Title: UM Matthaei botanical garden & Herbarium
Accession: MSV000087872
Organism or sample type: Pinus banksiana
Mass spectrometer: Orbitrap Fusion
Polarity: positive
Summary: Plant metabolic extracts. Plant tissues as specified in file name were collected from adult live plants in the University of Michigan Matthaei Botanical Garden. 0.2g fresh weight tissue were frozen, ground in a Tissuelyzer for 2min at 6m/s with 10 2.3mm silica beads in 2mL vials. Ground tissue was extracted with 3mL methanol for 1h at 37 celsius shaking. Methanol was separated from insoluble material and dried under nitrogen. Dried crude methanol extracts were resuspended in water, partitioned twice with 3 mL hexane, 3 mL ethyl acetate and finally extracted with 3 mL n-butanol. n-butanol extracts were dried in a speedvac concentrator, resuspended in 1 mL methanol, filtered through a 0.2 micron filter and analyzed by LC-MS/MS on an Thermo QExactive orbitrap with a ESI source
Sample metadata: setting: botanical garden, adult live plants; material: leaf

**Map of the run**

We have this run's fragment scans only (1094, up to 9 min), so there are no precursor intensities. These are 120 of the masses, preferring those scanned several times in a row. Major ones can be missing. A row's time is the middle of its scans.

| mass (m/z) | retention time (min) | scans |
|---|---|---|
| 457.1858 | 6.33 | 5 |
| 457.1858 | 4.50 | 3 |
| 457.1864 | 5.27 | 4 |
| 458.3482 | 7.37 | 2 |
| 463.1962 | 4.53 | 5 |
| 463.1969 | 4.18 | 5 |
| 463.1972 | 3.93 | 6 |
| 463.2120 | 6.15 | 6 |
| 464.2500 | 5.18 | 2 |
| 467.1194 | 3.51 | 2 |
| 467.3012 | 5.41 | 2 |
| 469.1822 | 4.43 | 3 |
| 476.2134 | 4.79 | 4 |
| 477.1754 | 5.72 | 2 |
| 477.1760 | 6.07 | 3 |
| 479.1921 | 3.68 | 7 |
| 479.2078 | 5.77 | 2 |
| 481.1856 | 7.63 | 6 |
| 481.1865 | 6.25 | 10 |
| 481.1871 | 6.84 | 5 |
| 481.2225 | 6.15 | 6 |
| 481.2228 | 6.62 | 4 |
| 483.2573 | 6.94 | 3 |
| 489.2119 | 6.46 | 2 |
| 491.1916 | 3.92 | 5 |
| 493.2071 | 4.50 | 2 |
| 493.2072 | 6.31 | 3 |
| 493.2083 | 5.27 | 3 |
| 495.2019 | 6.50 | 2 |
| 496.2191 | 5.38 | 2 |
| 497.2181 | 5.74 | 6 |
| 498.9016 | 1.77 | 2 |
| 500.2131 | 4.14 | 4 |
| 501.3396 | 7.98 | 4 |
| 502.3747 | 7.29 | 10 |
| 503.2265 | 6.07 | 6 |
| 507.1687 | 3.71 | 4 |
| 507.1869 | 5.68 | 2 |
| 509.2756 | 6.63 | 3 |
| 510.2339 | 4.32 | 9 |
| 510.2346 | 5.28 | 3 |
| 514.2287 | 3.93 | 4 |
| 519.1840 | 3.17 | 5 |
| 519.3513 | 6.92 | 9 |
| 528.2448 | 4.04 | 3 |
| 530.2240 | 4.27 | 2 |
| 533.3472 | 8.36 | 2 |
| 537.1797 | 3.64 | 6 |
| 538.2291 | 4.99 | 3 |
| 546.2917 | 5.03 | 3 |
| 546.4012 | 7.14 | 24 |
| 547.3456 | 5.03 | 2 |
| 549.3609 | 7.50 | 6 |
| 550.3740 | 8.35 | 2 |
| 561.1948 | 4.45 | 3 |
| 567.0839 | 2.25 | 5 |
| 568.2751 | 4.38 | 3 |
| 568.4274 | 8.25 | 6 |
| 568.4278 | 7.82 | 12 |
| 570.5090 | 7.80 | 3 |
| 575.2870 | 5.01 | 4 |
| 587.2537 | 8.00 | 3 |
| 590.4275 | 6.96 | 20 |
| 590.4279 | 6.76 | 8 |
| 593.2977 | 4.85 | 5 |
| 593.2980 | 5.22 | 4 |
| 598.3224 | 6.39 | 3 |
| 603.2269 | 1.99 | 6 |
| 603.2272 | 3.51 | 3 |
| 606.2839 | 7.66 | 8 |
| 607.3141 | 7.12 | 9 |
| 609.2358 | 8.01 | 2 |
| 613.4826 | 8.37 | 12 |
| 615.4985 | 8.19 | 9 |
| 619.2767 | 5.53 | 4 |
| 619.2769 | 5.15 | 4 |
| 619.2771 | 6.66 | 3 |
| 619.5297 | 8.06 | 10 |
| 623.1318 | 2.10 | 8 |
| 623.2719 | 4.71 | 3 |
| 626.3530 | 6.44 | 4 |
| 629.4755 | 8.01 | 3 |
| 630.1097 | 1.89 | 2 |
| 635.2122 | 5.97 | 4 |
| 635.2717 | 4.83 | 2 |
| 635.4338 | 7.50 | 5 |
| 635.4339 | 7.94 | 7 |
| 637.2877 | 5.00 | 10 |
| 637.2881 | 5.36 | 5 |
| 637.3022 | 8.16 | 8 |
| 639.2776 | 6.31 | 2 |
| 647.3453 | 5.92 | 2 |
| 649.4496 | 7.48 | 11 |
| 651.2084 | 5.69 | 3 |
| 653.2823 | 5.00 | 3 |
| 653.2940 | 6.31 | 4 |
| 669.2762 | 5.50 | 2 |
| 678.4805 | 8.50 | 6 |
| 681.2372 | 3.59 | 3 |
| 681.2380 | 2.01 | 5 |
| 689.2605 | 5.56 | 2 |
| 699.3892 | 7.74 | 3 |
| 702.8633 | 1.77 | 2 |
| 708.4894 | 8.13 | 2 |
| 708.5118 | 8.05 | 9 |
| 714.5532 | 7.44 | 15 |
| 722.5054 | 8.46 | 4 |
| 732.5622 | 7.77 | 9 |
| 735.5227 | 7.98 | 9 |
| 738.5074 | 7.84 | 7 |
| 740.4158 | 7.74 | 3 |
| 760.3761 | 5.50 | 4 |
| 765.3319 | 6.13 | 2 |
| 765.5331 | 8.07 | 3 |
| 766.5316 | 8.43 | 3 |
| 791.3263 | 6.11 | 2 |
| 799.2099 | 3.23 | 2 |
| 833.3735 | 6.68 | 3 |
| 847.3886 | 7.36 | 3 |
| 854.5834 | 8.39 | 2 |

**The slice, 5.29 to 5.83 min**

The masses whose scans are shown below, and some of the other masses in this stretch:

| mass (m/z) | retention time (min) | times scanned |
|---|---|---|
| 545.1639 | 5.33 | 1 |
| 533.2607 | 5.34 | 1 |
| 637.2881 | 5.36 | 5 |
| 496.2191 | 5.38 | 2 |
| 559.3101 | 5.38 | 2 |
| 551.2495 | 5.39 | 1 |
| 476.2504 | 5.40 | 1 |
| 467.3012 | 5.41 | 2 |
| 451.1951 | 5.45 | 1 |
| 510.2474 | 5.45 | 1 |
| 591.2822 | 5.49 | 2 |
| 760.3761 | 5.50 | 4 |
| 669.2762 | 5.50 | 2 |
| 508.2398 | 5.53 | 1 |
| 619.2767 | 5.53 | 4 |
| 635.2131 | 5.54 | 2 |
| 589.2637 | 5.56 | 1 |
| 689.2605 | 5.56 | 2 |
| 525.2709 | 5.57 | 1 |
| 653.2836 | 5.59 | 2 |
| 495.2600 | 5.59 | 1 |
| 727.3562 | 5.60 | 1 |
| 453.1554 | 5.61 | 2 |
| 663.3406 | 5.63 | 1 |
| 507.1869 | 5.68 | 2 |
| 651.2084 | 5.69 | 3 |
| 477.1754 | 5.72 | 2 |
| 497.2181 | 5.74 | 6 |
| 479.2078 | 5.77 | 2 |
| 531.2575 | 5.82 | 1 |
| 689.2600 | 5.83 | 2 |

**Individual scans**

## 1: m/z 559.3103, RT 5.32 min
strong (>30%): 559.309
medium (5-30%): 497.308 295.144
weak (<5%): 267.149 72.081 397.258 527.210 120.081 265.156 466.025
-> Precursor loses C6H10O5 to 397.258. Small ions: 120.081 C8H10N+, 72.081 C4H10N+.

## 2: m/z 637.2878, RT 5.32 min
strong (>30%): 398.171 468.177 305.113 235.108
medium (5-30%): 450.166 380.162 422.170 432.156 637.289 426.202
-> Likely formula C33H40N4O9 ([M+H]+, ion C33H41N4O9+). A better scan would help confirm this. Confidence 0.73.
Peak formulas, by exact mass: 235.108 C12H15N2O3+; 305.113 C15H17N2O5+; 398.171 C21H24N3O5+; 422.170 C23H24N3O5+; 426.202 C23H28N3O5+; 432.156 C24H22N3O5+; 450.166 C24H24N3O6+ (loss of C9H17NO3); 468.177 C24H26N3O7+ (loss of C9H15NO2); 637.289 precursor

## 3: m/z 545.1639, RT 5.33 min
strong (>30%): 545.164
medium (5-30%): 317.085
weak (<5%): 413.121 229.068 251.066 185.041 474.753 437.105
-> Likely formula C25H30O12 ([M+Na]+, ion C25H30NaO12+). Confidence 1.00.
Peak formulas, by exact mass: 229.068 C8H14NaO6+; 317.085 C11H18NaO9+; 413.121 C20H22NaO8+ (loss of C5H8O4); 545.164 precursor

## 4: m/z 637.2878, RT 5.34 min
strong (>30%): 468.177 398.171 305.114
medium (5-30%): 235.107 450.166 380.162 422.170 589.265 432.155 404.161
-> Tentative composition C33H41N4O9+. A better scan would help confirm this. Confidence 0.78.
Peak formulas, by exact mass: 235.107 C12H15N2O3+; 305.114 C15H17N2O5+; 398.171 C21H24N3O5+; 404.161 C23H22N3O4+; 422.170 C23H24N3O5+; 432.155 C24H22N3O5+; 450.166 C24H24N3O6+ (loss of C9H17NO3); 468.177 C24H26N3O7+ (loss of C9H15NO2); 589.265 C32H37N4O7+ (loss of CH4O2)

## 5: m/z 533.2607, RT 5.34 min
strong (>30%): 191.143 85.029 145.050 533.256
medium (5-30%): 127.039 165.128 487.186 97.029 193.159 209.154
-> Ion formula C25H41O12+; adduct and structure open. Confidence 0.98.
Peak formulas, by exact mass: 85.029 C4H5O2+; 97.029 C5H5O2+; 127.039 C6H7O3+; 145.050 C6H9O4+; 165.128 C11H17O+; 191.143 C13H19O+; 193.159 C13H21O+; 209.154 C13H21O2+; 533.256 precursor

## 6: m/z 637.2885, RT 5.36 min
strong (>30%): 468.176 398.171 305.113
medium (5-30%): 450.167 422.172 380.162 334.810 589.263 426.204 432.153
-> Tentative composition C33H41N4O9+. A better scan would help confirm this. Confidence 0.66.
Peak formulas, by exact mass: 305.113 C15H17N2O5+; 380.162 C21H22N3O4+; 398.171 C21H24N3O5+; 422.172 C23H24N3O5+; 426.204 C23H28N3O5+; 450.167 C24H24N3O6+ (loss of C9H17NO3); 468.176 C24H26N3O7+ (loss of C9H15NO2)

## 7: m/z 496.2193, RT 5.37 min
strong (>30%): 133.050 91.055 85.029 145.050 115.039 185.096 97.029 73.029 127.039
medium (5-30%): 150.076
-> Ion formula C24H34NO10+; adduct and structure open. Confidence 0.95.
Peak formulas, by exact mass: 73.029 C3H5O2+; 85.029 C4H5O2+; 91.055 C7H7+; 97.029 C5H5O2+; 115.039 C5H7O3+; 127.039 C6H7O3+; 133.050 C5H9O4+; 145.050 C6H9O4+; 150.076 C5H12NO4+; 185.096 C13H13O+

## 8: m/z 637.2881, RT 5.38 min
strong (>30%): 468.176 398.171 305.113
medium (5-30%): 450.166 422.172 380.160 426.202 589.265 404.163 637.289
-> Tentative composition C33H41N4O9+. A better scan would help confirm this. Confidence 0.75.
Peak formulas, by exact mass: 305.113 C15H17N2O5+; 380.160 C21H22N3O4+; 398.171 C21H24N3O5+; 422.172 C23H24N3O5+; 426.202 C23H28N3O5+; 450.166 C24H24N3O6+ (loss of C9H17NO3); 468.176 C24H26N3O7+ (loss of C9H15NO2); 589.265 C32H37N4O7+ (loss of CH4O2); 637.289 precursor

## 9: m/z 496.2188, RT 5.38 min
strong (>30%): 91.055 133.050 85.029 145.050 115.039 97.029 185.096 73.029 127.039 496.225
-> Ion formula C24H34NO10+; adduct and structure open. Confidence 0.95.
Peak formulas, by exact mass: 73.029 C3H5O2+; 85.029 C4H5O2+; 91.055 C7H7+; 97.029 C5H5O2+; 115.039 C5H7O3+; 127.039 C6H7O3+; 133.050 C5H9O4+; 145.050 C6H9O4+; 185.096 C13H13O+

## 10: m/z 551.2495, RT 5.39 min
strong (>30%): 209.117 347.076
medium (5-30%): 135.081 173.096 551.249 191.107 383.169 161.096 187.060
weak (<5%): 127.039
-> Likely formula C26H40O11 ([M+Na]+, ion C26H40NaO11+). A better scan would help confirm this. Confidence 0.79.
Peak formulas, by exact mass: 127.039 C6H7O3+; 135.081 C9H11O+; 161.096 C11H13O+; 173.096 C12H13O+; 187.060 C8H11O5+; 191.107 C12H15O2+; 209.117 C12H17O3+; 551.249 precursor

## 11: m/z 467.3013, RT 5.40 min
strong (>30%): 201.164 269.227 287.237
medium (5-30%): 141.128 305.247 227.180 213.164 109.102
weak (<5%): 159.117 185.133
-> Tentative composition C26H43O7+. Confidence 0.63.
Peak formulas, by exact mass: 109.102 C8H13+; 141.128 C9H17O+; 159.117 C12H15+; 185.133 C14H17+; 201.164 C15H21+; 213.164 C16H21+; 227.180 C17H23+; 269.227 C20H29+ (loss of C6H14O7); 287.237 C20H31O+ (loss of C6H12O6); 305.247 C20H33O2+ (loss of C6H10O5)

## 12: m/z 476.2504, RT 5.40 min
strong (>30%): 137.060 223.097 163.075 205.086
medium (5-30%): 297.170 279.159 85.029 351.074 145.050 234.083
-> Likely formula C22H34O10 ([M+NH4]+, ion C22H38NO10+). A better scan would help confirm this. Confidence 0.85.
Peak formulas, by exact mass: 85.029 C4H5O2+; 137.060 C8H9O2+; 145.050 C6H9O4+; 163.075 C10H11O2+; 205.086 C12H13O3+; 223.097 C12H15O4+; 279.159 C16H23O4+ (loss of C6H15NO6); 297.170 C16H25O5+ (loss of C6H13NO5)
Structure candidates for C22H34O10 [M+NH4]+, most likely first: CC1=CC(=O)CC(C)(C)C1CCC(C)OC1OC(COC(=O)CC(=O)O)C(O)C(O)C1O, p=0.31; CC(=O)CCC1=C(C)CC(OC2OC(COC(=O)CC(=O)O)C(O)C(O)C2O)CC1(C)C (in silico), p=0.04; something else, p=0.65

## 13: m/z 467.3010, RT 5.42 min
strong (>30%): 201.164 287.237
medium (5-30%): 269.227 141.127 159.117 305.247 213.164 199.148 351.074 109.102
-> Tentative composition C26H43O7+. Confidence 0.63.
Peak formulas, by exact mass: 109.102 C8H13+; 141.127 C9H17O+; 159.117 C12H15+; 199.148 C15H19+; 201.164 C15H21+; 213.164 C16H21+; 269.227 C20H29+ (loss of C6H14O7); 287.237 C20H31O+ (loss of C6H12O6); 305.247 C20H33O2+ (loss of C6H10O5)

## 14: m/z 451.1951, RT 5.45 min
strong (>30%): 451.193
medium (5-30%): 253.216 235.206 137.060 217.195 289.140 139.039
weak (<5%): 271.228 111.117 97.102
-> Formula candidates: C21H32NaO9+ 0.21. Small ions: 111.117 C8H15+, 97.102 C7H13+.

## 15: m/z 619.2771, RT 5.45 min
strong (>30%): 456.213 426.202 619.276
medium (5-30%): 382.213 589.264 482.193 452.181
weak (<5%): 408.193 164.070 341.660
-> Tentative composition C33H39N4O8+. A better scan would help confirm this. Confidence 0.72.
Peak formulas, by exact mass: 382.213 C22H28N3O3+; 426.202 C23H28N3O5+ (loss of C10H11NO3); 452.181 C24H26N3O6+ (loss of C9H13NO2); 456.213 C24H30N3O6+ (loss of C9H9NO2); 482.193 C25H28N3O7+ (loss of C8H11NO); 589.264 C32H37N4O7+ (loss of CH2O); 619.276 precursor

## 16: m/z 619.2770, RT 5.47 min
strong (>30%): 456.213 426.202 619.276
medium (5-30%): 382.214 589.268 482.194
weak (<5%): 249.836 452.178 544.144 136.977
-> Tentative composition C33H39N4O8+. A better scan would help confirm this. Confidence 0.72.
Peak formulas, by exact mass: 382.214 C22H28N3O3+; 426.202 C23H28N3O5+ (loss of C10H11NO3); 456.213 C24H30N3O6+ (loss of C9H9NO2); 482.194 C25H28N3O7+ (loss of C8H11NO); 589.268 C32H37N4O7+ (loss of CH2O); 619.276 precursor

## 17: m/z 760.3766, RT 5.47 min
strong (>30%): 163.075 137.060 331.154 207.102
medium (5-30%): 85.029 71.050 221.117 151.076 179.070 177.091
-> Small ions: 85.029 C4H5O2+, 71.050 C4H7O+.

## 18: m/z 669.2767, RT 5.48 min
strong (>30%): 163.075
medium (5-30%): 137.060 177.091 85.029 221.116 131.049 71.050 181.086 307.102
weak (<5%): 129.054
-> Ion formula C32H45O15+; adduct and structure open. Confidence 0.98.
Peak formulas, by exact mass: 71.050 C4H7O+; 85.029 C4H5O2+; 129.054 C6H9O3+; 131.049 C9H7O+; 137.060 C8H9O2+; 163.075 C10H11O2+; 177.091 C11H13O2+; 181.086 C10H13O3+; 307.102 C12H19O9+

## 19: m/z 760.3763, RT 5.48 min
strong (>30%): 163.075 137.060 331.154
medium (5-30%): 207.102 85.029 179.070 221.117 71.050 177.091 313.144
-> Small ions: 85.029 C4H5O2+, 71.050 C4H7O+.

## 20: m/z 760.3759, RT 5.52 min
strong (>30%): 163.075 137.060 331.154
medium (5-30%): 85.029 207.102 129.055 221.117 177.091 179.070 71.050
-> Small ions: 129.055 C6H9O3+, 85.029 C4H5O2+, 71.050 C4H7O+.

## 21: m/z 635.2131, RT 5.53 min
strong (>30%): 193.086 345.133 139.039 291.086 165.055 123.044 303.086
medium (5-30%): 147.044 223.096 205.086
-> Likely formula C34H34O12 ([M+H]+, ion C34H35O12+). Confidence 0.99. Likely class: Flavonoids.
Peak formulas, by exact mass: 123.044 C7H7O2+; 139.039 C7H7O3+; 147.044 C9H7O2+; 165.055 C9H9O3+; 193.086 C11H13O3+; 205.086 C12H13O3+; 223.096 C12H15O4+; 291.086 C15H15O6+; 303.086 C16H15O6+; 345.133 C19H21O6+

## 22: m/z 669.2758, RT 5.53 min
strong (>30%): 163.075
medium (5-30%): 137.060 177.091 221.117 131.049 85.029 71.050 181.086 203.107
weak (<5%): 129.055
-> Ion formula C32H45O15+; adduct and structure open. Confidence 0.98.
Peak formulas, by exact mass: 71.050 C4H7O+; 85.029 C4H5O2+; 129.055 C6H9O3+; 131.049 C9H7O+; 137.060 C8H9O2+; 163.075 C10H11O2+; 177.091 C11H13O2+; 181.086 C10H13O3+; 203.107 C13H15O2+; 221.117 C13H17O3+

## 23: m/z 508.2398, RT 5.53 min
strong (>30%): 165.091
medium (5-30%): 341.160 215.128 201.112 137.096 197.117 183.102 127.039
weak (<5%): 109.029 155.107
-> Formula candidates: C22H38NO12+ 0.82. Top candidate: [M+NH4]+ of C22H34O12. Assuming C22H38NO12+: fragments: 341.160 C17H25O7+, 215.128 C11H19O4+, 201.112 C10H17O4+, 197.117 C11H17O3+, 183.102 C10H15O3+, 165.091 C10H13O2+, 137.096 C9H13O+, 127.039 C6H7O3+, 109.029 C6H5O2+.

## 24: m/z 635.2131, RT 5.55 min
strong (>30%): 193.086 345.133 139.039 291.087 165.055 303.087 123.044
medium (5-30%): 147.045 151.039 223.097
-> Likely formula C34H34O12 ([M+H]+, ion C34H35O12+). Confidence 0.99.
Peak formulas, by exact mass: 123.044 C7H7O2+; 139.039 C7H7O3+; 147.045 C9H7O2+; 151.039 C8H7O3+; 165.055 C9H9O3+; 193.086 C11H13O3+; 223.097 C12H15O4+; 291.087 C15H15O6+; 303.087 C16H15O6+; 345.133 C19H21O6+

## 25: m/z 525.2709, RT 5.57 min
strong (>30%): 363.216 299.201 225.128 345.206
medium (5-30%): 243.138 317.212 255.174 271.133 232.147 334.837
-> Tentative composition C27H41O10+. A better scan would help confirm this. Confidence 0.64.
Peak formulas, by exact mass: 225.128 C16H17O+; 232.147 C15H20O2+•; 243.138 C16H19O2+; 255.174 C18H23O+; 271.133 C17H19O3+; 299.201 C20H27O2+; 317.212 C20H29O3+; 345.206 C21H29O4+ (loss of C6H12O6); 363.216 C21H31O5+ (loss of C6H10O5)

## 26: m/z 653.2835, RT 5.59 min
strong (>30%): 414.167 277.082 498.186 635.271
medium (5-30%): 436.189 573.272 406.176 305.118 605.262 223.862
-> The ion is best explained as C36H40F3N2O6+.
Peak formulas, by exact mass: 436.189 C27H25F3NO+; 573.272 C35H36F3N2O2+ (loss of CH4O4); 605.262 C35H36F3N2O4+ (loss of CH4O2); 635.271 C36H38F3N2O5+ (loss of H2O)

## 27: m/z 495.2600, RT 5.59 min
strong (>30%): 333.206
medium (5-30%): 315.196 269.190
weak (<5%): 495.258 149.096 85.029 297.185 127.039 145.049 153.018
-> Likely formula C26H38O9 ([M+H]+, ion C26H39O9+). Confidence 0.78.
Peak formulas, by exact mass: 269.190 C19H25O+; 315.196 C20H27O3+ (loss of C6H12O6); 333.206 C20H29O4+ (loss of C6H10O5); 495.258 precursor

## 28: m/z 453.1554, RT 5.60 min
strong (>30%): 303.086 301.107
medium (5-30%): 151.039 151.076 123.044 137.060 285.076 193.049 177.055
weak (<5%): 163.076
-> Likely formula C25H24O8 ([M+H]+, ion C25H25O8+). Confidence 0.94. Likely class: Flavonoids.
Peak formulas, by exact mass: 123.044 C7H7O2+; 137.060 C8H9O2+; 151.039 C8H7O3+; 151.076 C9H11O2+; 163.076 C10H11O2+; 177.055 C10H9O3+; 193.049 C10H9O4+; 285.076 C16H13O5+ (loss of C9H12O3); 301.107 C17H17O5+ (loss of C8H8O3); 303.086 C16H15O6+ (loss of C9H10O2)

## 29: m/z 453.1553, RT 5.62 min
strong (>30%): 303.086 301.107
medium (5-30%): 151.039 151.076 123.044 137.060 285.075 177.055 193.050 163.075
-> Likely formula C25H24O8 ([M+H]+, ion C25H25O8+). Confidence 0.94. Likely class: Flavonoids.
Peak formulas, by exact mass: 123.044 C7H7O2+; 137.060 C8H9O2+; 151.039 C8H7O3+; 151.076 C9H11O2+; 163.075 C10H11O2+; 177.055 C10H9O3+; 193.050 C10H9O4+; 285.075 C16H13O5+ (loss of C9H12O3); 301.107 C17H17O5+ (loss of C8H8O3); 303.086 C16H15O6+ (loss of C9H10O2)

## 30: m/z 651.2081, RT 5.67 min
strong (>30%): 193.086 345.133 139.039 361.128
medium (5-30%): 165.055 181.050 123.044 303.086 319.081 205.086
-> Likely formula C34H34O13 ([M+H]+, ion C34H35O13+). Confidence 0.99. Likely class: Flavonoids.
Peak formulas, by exact mass: 123.044 C7H7O2+; 139.039 C7H7O3+; 165.055 C9H9O3+; 181.050 C9H9O4+; 193.086 C11H13O3+; 205.086 C12H13O3+; 303.086 C16H15O6+; 319.081 C16H15O7+; 345.133 C19H21O6+; 361.128 C19H21O7+

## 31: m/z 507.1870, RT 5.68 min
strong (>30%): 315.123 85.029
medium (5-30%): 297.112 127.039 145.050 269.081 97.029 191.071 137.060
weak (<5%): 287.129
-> Ion formula C25H31O11+; adduct and structure open. Confidence 1.00. Likely class: 2-arylbenzofuran flavonoids.
Peak formulas, by exact mass: 85.029 C4H5O2+; 97.029 C5H5O2+; 127.039 C6H7O3+; 137.060 C8H9O2+; 145.050 C6H9O4+; 191.071 C11H11O3+; 269.081 C16H13O4+; 287.129 C17H19O4+; 297.112 C18H17O4+; 315.123 C18H19O5+ (loss of C7H12O6)

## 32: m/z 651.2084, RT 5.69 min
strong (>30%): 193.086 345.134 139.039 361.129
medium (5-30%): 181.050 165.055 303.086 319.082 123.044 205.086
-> Likely formula C34H34O13 ([M+H]+, ion C34H35O13+). Confidence 0.99. Likely class: Flavonoids.
Peak formulas, by exact mass: 123.044 C7H7O2+; 139.039 C7H7O3+; 165.055 C9H9O3+; 181.050 C9H9O4+; 193.086 C11H13O3+; 205.086 C12H13O3+; 303.086 C16H15O6+; 319.082 C16H15O7+; 345.134 C19H21O6+; 361.129 C19H21O7+

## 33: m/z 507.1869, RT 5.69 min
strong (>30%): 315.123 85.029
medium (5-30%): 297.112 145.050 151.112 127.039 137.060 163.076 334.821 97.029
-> Ion formula C25H31O11+; adduct and structure open. Confidence 1.00.
Peak formulas, by exact mass: 85.029 C4H5O2+; 97.029 C5H5O2+; 127.039 C6H7O3+; 137.060 C8H9O2+; 145.050 C6H9O4+; 151.112 C10H15O+; 163.076 C10H11O2+; 297.112 C18H17O4+; 315.123 C18H19O5+ (loss of C7H12O6)

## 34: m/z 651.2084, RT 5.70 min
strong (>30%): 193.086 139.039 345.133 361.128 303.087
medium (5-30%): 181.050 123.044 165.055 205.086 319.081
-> Likely formula C34H34O13 ([M+H]+, ion C34H35O13+). Confidence 0.99. Likely class: Flavonoids.
Peak formulas, by exact mass: 123.044 C7H7O2+; 139.039 C7H7O3+; 165.055 C9H9O3+; 181.050 C9H9O4+; 193.086 C11H13O3+; 205.086 C12H13O3+; 303.087 C16H15O6+; 319.081 C16H15O7+; 345.133 C19H21O6+; 361.128 C19H21O7+

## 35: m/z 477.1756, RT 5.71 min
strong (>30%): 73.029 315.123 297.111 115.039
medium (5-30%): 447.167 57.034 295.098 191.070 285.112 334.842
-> Tentative composition C24H29O10+. Confidence 0.84.
Peak formulas, by exact mass: 57.034 C3H5O+; 73.029 C3H5O2+; 115.039 C5H7O3+; 191.070 C11H11O3+; 285.112 C17H17O4+ (loss of C7H12O6); 295.098 C18H15O4+ (loss of C6H14O6); 297.111 C18H17O4+ (loss of C6H12O6); 315.123 C18H19O5+ (loss of C6H10O5); 447.167 C23H27O9+ (loss of CH2O)

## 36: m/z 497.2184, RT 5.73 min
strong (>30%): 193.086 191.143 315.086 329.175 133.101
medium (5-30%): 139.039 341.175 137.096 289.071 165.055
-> Formula candidates: C28H33O8+ 0.81; C29H29N4O4+ 0.11. Assuming C28H33O8+: fragments: 341.175 C21H25O4+, 329.175 C20H25O4+, 315.086 C17H15O6+, 289.071 C15H13O6+, 193.086 C11H13O3+, 191.143 C13H19O+, 165.055 C9H9O3+, 139.039 C7H7O3+, 137.096 C9H13O+, 133.101 C10H13+.

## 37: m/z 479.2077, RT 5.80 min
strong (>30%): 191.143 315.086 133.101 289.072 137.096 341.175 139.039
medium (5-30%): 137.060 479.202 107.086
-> Formula candidates: C28H31O7+ 0.85; C29H27N4O3+ 0.09. Assuming C28H31O7+: peaks explained: 341.175 C21H25O4+, 315.086 C17H15O6+, 289.072 C15H13O6+, 191.143 C13H19O+, 139.039 C7H7O3+, 137.096 C9H13O+, 137.060 C8H9O2+, 133.101 C10H13+, 107.086 C8H11+.

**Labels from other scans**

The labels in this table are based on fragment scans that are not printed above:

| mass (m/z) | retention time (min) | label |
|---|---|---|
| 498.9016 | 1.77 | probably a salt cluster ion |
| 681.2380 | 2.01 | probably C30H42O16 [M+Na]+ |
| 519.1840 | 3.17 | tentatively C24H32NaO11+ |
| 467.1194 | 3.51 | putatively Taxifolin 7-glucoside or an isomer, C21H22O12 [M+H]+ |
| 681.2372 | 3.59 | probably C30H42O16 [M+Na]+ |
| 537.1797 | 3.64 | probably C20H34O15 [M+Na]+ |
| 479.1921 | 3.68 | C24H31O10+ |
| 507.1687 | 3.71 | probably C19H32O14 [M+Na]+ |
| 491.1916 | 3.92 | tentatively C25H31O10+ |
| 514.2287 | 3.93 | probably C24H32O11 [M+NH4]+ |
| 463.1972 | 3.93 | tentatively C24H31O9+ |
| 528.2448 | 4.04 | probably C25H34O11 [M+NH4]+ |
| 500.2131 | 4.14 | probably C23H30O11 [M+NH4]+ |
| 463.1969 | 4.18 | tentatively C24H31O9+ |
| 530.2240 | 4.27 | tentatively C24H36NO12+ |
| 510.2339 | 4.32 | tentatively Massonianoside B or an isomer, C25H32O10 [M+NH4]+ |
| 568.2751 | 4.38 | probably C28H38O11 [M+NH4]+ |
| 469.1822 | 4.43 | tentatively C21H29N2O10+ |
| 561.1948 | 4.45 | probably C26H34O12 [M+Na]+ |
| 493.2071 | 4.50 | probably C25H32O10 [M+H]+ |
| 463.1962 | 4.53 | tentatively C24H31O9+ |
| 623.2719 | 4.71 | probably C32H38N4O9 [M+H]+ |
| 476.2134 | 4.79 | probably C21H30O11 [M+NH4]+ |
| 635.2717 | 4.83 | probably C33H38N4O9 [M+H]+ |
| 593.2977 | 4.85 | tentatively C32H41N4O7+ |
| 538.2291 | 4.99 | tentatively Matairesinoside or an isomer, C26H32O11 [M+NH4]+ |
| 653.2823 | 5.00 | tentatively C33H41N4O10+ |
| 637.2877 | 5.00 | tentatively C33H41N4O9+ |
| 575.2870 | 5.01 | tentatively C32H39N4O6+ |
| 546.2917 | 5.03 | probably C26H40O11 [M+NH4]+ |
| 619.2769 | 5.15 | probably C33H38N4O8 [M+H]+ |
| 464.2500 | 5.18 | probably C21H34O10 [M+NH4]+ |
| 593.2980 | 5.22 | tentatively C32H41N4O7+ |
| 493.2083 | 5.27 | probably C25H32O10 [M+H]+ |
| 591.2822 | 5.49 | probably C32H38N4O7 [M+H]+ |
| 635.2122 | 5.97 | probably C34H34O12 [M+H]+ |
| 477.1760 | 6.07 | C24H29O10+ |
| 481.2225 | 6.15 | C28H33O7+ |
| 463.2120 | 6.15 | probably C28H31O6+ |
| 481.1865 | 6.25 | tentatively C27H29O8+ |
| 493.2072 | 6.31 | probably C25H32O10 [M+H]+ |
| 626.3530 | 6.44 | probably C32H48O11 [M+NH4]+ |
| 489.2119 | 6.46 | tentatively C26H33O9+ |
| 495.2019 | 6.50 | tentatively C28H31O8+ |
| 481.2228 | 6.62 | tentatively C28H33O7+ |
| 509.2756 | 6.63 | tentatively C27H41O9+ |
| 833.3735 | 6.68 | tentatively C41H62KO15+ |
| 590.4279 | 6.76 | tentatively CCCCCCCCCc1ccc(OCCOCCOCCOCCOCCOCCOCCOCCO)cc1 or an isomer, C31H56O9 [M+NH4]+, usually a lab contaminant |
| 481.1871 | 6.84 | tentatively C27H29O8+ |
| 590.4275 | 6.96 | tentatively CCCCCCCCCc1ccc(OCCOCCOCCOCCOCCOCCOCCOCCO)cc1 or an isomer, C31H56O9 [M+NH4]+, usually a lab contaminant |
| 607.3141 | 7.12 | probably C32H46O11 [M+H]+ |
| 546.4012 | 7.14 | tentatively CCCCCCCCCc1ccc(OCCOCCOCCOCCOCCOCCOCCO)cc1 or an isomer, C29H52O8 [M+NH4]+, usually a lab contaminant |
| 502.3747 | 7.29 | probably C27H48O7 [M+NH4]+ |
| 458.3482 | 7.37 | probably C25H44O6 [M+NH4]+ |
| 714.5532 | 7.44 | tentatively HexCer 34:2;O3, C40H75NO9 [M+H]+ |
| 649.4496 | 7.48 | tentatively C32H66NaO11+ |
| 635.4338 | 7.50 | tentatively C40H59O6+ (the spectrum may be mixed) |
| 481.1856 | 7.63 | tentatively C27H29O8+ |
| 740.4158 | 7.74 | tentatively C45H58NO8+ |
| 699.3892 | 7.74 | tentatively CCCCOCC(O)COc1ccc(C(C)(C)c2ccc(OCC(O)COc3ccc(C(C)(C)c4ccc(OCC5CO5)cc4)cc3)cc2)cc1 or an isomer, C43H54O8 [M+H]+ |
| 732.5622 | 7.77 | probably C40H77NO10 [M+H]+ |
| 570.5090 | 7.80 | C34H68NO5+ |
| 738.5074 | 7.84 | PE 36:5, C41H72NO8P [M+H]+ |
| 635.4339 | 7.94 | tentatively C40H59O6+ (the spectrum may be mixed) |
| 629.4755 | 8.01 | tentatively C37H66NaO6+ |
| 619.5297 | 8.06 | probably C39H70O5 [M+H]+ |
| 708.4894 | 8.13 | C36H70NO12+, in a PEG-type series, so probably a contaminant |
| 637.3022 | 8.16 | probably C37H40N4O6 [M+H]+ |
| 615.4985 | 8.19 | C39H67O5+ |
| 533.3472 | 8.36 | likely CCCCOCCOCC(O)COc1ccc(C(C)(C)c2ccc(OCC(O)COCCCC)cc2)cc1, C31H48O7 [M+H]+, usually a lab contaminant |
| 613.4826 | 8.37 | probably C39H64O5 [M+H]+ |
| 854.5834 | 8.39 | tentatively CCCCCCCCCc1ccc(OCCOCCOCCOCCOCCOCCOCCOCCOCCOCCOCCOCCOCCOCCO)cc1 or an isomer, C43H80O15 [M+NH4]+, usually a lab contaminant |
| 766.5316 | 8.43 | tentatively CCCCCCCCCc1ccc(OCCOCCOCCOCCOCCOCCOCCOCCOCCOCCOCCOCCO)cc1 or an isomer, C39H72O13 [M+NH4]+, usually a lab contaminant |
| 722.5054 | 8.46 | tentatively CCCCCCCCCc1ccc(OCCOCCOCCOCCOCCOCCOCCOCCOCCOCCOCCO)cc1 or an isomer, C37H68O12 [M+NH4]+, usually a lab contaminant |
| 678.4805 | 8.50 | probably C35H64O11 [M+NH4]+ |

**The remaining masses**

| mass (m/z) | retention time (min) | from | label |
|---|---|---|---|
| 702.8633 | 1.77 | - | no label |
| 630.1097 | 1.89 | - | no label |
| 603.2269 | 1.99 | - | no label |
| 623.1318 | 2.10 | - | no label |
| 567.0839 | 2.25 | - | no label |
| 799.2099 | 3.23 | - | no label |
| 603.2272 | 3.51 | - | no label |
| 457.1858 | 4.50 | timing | probably [M+H-2H2O]+ of the molecule that gives 493.2071 (C25H32O10) |
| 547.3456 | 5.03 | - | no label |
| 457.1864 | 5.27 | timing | probably [M+H-2H2O]+ of the molecule that gives 493.2083 (C25H32O10) |
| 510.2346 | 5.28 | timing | probably [M+NH4]+ of the molecule that gives 493.2083 (C25H32O10) |
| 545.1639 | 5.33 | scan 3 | probably C25H30O12 [M+Na]+ |
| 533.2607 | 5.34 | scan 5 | C25H41O12+ |
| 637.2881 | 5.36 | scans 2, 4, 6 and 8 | probably C33H40N4O9 [M+H]+ |
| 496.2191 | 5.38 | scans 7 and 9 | C24H34NO10+ |
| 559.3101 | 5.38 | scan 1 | no label |
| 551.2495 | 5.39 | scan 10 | probably C26H40O11 [M+Na]+ |
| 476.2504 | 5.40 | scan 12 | probably C22H34O10 [M+NH4]+ |
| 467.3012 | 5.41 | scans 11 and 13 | tentatively C26H43O7+ |
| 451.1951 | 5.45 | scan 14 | no label |
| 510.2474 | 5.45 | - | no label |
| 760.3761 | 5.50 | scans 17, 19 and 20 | no label |
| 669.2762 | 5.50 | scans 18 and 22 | C32H45O15+ |
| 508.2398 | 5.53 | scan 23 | no label |
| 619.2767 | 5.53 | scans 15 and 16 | tentatively C33H39N4O8+ |
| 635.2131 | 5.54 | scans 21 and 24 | probably C34H34O12 [M+H]+ |
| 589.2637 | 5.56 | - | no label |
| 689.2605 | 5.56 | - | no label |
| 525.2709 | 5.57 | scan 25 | tentatively C27H41O10+ |
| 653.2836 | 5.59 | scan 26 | C36H40F3N2O6+ |
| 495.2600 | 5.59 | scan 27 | probably C26H38O9 [M+H]+ |
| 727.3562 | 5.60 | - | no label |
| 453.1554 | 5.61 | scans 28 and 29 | probably C25H24O8 [M+H]+ |
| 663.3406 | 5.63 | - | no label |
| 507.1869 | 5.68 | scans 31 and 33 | C25H31O11+ |
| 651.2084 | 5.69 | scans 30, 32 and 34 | probably C34H34O13 [M+H]+ |
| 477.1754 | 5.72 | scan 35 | tentatively C24H29O10+ |
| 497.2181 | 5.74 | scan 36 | no label |
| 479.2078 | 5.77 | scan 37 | no label |
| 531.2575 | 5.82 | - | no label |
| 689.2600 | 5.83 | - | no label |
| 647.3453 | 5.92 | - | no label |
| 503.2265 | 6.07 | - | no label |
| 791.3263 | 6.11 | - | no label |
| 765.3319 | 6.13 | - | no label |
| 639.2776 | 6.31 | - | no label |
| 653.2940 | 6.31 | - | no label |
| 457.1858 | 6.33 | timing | probably [M+H-2H2O]+ of the molecule that gives 493.2072 (C25H32O10) |
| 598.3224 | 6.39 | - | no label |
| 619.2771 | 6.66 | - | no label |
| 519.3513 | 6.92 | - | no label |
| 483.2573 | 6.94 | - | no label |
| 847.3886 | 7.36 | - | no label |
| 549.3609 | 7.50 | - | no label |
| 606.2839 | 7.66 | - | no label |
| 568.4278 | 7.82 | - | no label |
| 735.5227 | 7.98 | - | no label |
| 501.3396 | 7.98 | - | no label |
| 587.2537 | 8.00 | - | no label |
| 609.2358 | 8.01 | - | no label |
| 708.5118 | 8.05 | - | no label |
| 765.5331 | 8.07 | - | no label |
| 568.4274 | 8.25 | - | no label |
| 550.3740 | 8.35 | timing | probably [M+NH4]+ of the molecule that gives 533.3472 (C31H48O7), usually a lab contaminant |

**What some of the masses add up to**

- At 4.50 min, 2 masses probably come from one molecule, C25H32O10: 493.2071 [M+H]+ and 457.1858 [M+H-2H2O]+.
- At 5.27 min, 3 masses probably come from one molecule, C25H32O10: 493.2083 [M+H]+, 510.2346 [M+NH4]+ and 457.1864 [M+H-2H2O]+.
- At 6.31 min, 2 masses probably come from one molecule, C25H32O10: 493.2072 [M+H]+ and 457.1858 [M+H-2H2O]+.
- At 8.36 min, 2 masses probably come from one molecule, likely CCCCOCCOCC(O)COc1ccc(C(C)(C)c2ccc(OCC(O)COCCCC)cc2)cc1 (C31H48O7), usually a lab contaminant: 533.3472 [M+H]+ and 550.3740 [M+NH4]+.